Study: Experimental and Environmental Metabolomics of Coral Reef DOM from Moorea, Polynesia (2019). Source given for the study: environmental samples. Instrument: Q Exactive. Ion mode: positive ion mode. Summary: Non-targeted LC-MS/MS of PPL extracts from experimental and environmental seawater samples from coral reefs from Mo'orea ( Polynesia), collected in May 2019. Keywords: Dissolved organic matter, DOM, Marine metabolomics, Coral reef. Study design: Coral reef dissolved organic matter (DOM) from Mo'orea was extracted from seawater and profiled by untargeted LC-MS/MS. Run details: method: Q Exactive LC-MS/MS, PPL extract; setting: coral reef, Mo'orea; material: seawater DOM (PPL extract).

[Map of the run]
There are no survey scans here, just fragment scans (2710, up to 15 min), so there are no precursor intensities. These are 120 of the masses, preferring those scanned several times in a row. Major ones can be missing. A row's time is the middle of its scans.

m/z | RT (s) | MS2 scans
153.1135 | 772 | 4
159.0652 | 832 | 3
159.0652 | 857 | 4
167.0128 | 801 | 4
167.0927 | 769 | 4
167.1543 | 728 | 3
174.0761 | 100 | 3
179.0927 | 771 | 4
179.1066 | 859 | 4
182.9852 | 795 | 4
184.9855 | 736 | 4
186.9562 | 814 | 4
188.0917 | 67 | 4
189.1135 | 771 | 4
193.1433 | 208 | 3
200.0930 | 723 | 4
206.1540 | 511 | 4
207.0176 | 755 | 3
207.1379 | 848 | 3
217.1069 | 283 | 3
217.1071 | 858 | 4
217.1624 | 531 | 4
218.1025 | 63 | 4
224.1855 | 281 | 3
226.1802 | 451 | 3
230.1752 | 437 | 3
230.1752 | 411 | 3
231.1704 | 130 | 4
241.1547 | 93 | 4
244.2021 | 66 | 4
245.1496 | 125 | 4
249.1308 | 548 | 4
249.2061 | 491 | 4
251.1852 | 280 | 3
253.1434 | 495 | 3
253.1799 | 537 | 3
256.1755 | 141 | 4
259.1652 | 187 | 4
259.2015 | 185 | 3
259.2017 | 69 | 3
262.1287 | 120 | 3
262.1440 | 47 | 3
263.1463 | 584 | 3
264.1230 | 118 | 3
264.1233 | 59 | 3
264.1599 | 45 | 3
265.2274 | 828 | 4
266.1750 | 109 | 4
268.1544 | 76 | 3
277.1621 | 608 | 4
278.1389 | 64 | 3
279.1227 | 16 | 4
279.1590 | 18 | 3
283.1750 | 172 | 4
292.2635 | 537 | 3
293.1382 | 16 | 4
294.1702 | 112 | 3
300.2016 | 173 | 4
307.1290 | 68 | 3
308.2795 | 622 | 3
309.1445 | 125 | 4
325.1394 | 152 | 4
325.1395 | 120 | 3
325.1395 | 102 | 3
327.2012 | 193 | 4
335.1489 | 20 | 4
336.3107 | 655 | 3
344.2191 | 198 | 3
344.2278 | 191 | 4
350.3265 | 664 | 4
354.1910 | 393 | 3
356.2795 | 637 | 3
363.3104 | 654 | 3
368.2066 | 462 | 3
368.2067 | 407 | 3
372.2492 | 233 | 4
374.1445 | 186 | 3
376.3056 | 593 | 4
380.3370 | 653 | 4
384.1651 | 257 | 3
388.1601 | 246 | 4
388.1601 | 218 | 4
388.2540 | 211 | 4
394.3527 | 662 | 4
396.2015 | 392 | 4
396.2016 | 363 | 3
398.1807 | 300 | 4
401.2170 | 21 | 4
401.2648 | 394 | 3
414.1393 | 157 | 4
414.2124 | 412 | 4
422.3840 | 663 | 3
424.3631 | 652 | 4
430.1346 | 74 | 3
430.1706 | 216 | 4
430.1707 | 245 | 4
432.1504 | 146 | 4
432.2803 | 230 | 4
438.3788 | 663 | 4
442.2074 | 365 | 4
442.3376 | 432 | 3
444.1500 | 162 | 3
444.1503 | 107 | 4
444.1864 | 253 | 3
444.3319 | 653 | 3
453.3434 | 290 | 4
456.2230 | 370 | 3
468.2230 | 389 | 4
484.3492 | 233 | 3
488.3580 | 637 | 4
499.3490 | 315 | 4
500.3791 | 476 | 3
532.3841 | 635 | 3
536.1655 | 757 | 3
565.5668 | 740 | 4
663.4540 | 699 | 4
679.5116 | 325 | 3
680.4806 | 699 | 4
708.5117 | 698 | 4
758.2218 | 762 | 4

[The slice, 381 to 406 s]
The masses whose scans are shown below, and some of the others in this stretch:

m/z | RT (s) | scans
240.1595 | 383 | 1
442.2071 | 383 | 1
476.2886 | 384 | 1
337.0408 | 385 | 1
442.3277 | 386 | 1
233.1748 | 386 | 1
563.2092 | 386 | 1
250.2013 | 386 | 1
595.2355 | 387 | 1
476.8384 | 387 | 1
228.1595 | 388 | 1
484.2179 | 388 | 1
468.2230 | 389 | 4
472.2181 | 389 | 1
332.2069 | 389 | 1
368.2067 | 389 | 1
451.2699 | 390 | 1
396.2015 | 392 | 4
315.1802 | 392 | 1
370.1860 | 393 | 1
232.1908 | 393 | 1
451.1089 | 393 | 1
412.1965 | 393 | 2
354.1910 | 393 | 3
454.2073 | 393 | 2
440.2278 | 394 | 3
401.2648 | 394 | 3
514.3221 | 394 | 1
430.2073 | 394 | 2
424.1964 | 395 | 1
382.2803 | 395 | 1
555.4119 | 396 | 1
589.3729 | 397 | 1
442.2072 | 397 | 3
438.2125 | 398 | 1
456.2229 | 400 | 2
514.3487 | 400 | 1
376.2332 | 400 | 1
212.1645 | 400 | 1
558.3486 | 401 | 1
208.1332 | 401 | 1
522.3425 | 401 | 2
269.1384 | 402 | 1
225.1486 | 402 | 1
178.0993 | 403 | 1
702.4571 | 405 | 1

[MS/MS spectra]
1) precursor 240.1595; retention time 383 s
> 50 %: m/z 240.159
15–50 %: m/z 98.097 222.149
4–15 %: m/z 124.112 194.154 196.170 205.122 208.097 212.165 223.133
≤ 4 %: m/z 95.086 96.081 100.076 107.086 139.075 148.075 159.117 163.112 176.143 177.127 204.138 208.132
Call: Assigned ions: 222.149 C13H20NO2+, 212.165 C12H22NO2+, 194.154 C12H20NO+, 98.097 C6H12N+. The ion is C13H22NO3+.

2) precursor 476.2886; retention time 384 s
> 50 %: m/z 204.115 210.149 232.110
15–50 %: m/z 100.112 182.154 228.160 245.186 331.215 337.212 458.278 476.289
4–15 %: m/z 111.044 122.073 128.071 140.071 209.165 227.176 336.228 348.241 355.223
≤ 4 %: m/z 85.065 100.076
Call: Losses from the precursor: H2O to 458.278. Fragments with one fitting formula: 140.071 C7H10NO2+, 128.071 C6H10NO2+, 111.044 C6H7O2+, 100.112 C6H14N+. Tentative formulas, best first: C27H39N3NaO3+, score 0.26.

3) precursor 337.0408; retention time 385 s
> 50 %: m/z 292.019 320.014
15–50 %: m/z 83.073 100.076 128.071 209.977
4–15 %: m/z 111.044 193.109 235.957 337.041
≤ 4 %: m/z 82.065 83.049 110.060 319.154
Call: Losses from the precursor: NH3 to 320.014, CH3NO to 292.019. Tentative formulas, best first: C15H14ClN2O3S+, score 0.56; C8H15N2NaO9P+, score 0.40. The first would be C15H13ClN2O3S as [M+H]+. Assuming C15H14ClN2O3S+: peaks explained: 320.014 C15H11ClNO3S+, 292.019 C14H11ClNO2S+, 209.977 C9H5ClNOS+, 128.071 C6H10NO2+, 111.044 C6H7O2+, 100.076 C5H10NO+.

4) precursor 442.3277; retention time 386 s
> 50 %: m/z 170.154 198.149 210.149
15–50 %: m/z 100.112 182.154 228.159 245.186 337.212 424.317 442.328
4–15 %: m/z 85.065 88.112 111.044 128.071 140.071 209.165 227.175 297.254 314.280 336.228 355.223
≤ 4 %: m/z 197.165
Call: Assigned product ions: 210.149 C12H20NO2+, 198.149 C11H20NO2+, 170.154 C10H20NO+. Likely formula C23H43N3O5 ([M+H]+, ion C23H44N3O5+).

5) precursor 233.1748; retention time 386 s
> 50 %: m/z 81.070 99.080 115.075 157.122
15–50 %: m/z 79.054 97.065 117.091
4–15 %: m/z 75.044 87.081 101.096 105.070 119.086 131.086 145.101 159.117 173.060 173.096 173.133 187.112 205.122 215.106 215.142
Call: Peaks explained: 157.122 C9H17O2+, 115.075 C6H11O2+, 99.080 C6H11O+, 81.070 C6H9+. The ion is C12H25O4+.

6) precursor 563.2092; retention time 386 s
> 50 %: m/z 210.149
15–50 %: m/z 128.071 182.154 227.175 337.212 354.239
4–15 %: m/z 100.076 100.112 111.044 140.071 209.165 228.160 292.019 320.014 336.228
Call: Fragments with one fitting formula: 140.071 C7H10NO2+, 128.071 C6H10NO2+, 111.044 C6H7O2+, 100.112 C6H14N+.

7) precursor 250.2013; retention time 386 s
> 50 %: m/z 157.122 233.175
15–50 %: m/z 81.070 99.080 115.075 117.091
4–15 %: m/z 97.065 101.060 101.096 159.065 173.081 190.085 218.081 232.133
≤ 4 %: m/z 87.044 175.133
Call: Likely formula C12H24O4 ([M+NH4]+, ion C12H28NO4+).

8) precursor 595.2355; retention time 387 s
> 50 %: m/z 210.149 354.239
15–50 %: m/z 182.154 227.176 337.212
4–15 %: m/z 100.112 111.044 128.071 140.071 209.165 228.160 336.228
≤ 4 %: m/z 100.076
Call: Fragments with one fitting formula: 128.071 C6H10NO2+, 111.044 C6H7O2+, 100.112 C6H14N+. Tentative formulas, best first: C24H39N2O15+, score 0.29.

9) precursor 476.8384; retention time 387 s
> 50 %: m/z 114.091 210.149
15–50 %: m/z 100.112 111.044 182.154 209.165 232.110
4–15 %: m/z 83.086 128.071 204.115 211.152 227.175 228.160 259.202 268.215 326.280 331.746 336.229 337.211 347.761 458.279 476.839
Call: Fragments with one fitting formula: 128.071 C6H10NO2+, 114.091 C6H12NO+, 111.044 C6H7O2+, 100.112 C6H14N+, 83.086 C6H11+.

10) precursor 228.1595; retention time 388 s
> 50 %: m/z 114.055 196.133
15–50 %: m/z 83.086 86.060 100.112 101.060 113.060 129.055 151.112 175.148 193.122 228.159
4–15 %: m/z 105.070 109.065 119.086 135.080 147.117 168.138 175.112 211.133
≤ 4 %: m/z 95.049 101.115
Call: Assigned product ions: 196.133 C11H18NO2+, 114.055 C5H8NO2+. The ion is C12H22NO3+. Class: Fatty Acyls.

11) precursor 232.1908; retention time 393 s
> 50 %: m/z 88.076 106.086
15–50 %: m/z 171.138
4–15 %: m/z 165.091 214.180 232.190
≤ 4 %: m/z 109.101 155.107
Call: Fragments: 171.138 C10H19O2+, 106.086 C4H12NO2+, 88.076 C4H10NO+. Tentatively N,N-bis(2-hydroxyethyl)octanamide, CCCCCCCC(=O)N(CCO)CCO (C12H25NO3, [M+H]+).
Structure candidates for C12H25NO3 [M+H]+, most likely first: 61% N,N-bis(2-hydroxyethyl)octanamide, CCCCCCCC(=O)N(CCO)CCO; 39% not listed

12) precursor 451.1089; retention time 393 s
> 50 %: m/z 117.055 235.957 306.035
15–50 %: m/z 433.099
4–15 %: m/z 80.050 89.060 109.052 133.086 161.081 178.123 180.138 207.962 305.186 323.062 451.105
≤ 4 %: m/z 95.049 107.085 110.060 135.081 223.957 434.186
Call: Losses from the precursor: H2O to 433.099. Fragments with one fitting formula: 117.055 C5H9O3+, 89.060 C4H9O2+. Tentative formulas, best first: C21H24ClN2O5S+, score 0.35.

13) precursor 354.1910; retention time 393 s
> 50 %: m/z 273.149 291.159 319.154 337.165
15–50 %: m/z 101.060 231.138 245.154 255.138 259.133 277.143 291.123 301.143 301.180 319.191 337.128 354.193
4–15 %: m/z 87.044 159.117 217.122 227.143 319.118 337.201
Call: The ion is C18H28NO6+.

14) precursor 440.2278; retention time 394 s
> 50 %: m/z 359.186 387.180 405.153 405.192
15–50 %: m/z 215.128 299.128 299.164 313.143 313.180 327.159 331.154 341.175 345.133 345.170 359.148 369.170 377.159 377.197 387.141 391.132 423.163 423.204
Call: Fragments: 405.192 C22H29O7+, 387.180 C22H27O6+, 359.186 C21H27O5+. The ion is C22H34NO8+.

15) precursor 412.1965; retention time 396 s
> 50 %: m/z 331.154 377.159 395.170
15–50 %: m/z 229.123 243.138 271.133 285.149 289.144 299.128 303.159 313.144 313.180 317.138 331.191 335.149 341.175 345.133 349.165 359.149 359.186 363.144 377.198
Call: Fragment formulas: 395.170 C20H27O8+, 377.159 C20H25O7+, 331.154 C19H23O5+. Likely formula C20H26O8 ([M+NH4]+, ion C20H30NO8+).

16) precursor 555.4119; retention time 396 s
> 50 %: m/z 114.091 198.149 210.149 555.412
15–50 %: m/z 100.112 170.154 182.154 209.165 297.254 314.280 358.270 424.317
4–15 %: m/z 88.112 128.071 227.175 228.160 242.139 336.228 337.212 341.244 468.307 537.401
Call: Assigned ions: 198.149 C11H20NO2+, 114.091 C6H12NO+. Likely formula C29H54N4O6 ([M+H]+, ion C29H55N4O6+). Class: Fatty Acyls.

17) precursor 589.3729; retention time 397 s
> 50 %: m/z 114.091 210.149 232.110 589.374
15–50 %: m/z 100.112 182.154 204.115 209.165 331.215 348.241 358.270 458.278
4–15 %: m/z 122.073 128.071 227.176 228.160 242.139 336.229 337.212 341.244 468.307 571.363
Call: Losses from the precursor: H2O to 571.363. Fragments with one fitting formula: 128.071 C6H10NO2+, 114.091 C6H12NO+, 100.112 C6H14N+.

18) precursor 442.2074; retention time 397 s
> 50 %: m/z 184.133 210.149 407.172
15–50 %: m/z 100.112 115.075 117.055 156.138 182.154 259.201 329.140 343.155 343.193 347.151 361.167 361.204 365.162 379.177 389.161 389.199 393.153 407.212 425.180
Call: Fragments: 210.149 C12H20NO2+, 184.133 C10H18NO2+, 156.138 C9H18NO+. The ion is C21H32NO9+.

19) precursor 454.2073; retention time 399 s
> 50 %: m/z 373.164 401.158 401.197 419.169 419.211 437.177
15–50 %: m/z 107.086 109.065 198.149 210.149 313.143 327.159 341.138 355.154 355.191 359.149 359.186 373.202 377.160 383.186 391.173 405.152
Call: Fragments: 419.169 C22H27O8+, 401.158 C22H25O7+, 373.164 C21H25O6+, 359.149 C20H23O6+, 327.159 C20H23O4+, 210.149 C12H20NO2+. The ion is C22H32NO9+.

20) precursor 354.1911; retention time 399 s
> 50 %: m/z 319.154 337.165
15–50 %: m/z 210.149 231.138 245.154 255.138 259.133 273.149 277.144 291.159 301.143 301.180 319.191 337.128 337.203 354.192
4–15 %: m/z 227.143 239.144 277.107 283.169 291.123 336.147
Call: Assigned ions: 337.165 C18H25O6+, 319.154 C18H23O5+. Likely formula C18H24O6 ([M+NH4]+, ion C18H28NO6+).

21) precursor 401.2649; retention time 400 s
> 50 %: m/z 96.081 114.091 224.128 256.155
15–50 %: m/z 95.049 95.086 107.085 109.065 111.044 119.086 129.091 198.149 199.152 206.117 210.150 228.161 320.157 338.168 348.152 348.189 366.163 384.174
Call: Assigned product ions: 256.155 C13H22NO4+, 224.128 C12H18NO3+, 114.091 C6H12NO+. Likely formula C20H36N2O6 ([M+H]+, ion C20H37N2O6+). Class: Fatty Acyls.
Structure candidates for C20H36N2O6 [M+H]+, most likely first: 50% COC(=O)CCCCCNC(=O)CCCCC(=O)NCCCCCC(=O)OC; 50% not listed

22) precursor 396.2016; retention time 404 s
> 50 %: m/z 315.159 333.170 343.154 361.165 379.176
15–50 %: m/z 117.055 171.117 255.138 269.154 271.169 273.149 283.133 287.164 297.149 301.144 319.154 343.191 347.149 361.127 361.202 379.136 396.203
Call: Fragment formulas: 379.176 C20H27O7+, 361.165 C20H25O6+. Likely formula C20H26O7 ([M+NH4]+, ion C20H30NO7+).

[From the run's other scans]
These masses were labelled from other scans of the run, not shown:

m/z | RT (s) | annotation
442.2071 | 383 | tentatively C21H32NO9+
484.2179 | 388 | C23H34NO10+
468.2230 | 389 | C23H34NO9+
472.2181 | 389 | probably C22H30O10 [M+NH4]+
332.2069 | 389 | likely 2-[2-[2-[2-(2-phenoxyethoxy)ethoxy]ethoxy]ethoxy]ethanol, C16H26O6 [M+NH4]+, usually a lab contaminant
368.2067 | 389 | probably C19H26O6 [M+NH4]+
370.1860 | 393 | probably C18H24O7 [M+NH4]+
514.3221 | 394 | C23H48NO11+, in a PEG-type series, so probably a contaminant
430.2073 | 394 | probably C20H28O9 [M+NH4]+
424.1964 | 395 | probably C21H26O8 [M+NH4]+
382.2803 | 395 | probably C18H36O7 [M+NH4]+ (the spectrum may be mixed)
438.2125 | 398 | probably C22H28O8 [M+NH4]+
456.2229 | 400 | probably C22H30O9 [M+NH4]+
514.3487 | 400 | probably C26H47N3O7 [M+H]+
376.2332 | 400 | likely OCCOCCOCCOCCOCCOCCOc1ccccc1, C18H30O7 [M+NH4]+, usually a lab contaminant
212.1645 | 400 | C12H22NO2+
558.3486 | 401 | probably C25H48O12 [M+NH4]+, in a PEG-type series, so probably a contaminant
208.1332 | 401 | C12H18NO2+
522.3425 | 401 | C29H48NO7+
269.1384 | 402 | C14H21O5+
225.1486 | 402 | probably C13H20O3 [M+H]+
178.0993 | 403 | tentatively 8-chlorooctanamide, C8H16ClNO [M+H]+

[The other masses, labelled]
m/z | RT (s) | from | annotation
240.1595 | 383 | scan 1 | C13H22NO3+
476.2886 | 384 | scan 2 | unknown
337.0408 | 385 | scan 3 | unknown
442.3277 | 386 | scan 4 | probably C23H43N3O5 [M+H]+
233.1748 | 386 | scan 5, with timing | probably [M+H]+ of the molecule that gives 250.2013 (C12H24O4)
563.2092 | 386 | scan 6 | unknown
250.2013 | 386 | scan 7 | probably C12H24O4 [M+NH4]+
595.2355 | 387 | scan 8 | unknown
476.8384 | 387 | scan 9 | unknown
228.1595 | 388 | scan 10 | C12H22NO3+
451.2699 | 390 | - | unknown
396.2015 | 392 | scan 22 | probably C20H26O7 [M+NH4]+
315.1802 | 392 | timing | probably [M+H]+ of the molecule that gives 332.2069 (C16H26O6), usually a lab contaminant
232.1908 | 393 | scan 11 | tentatively N,N-bis(2-hydroxyethyl)octanamide, C12H25NO3 [M+H]+, usually a lab contaminant
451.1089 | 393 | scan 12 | unknown
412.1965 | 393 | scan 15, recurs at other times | probably C20H26O8 [M+NH4]+ (perhaps background, or a peak's tail)
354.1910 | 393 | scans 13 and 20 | probably C18H24O6 [M+NH4]+
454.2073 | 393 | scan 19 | C22H32NO9+
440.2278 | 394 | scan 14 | C22H34NO8+
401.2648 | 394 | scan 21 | probably C20H36N2O6 [M+H]+
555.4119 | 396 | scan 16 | probably C29H54N4O6 [M+H]+
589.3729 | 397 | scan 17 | unknown
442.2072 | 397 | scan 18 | C21H32NO9+
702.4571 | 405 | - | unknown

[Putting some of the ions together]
- At 386 s, 2 masses probably come from one molecule, C12H24O4: 250.2013 [M+NH4]+ and 233.1748 [M+H]+.
- At 389 s, 2 masses probably come from one molecule, likely 2-[2-[2-[2-(2-phenoxyethoxy)ethoxy]ethoxy]ethoxy]ethanol (C16H26O6), usually a lab contaminant: 332.2069 [M+NH4]+ and 315.1802 [M+H]+.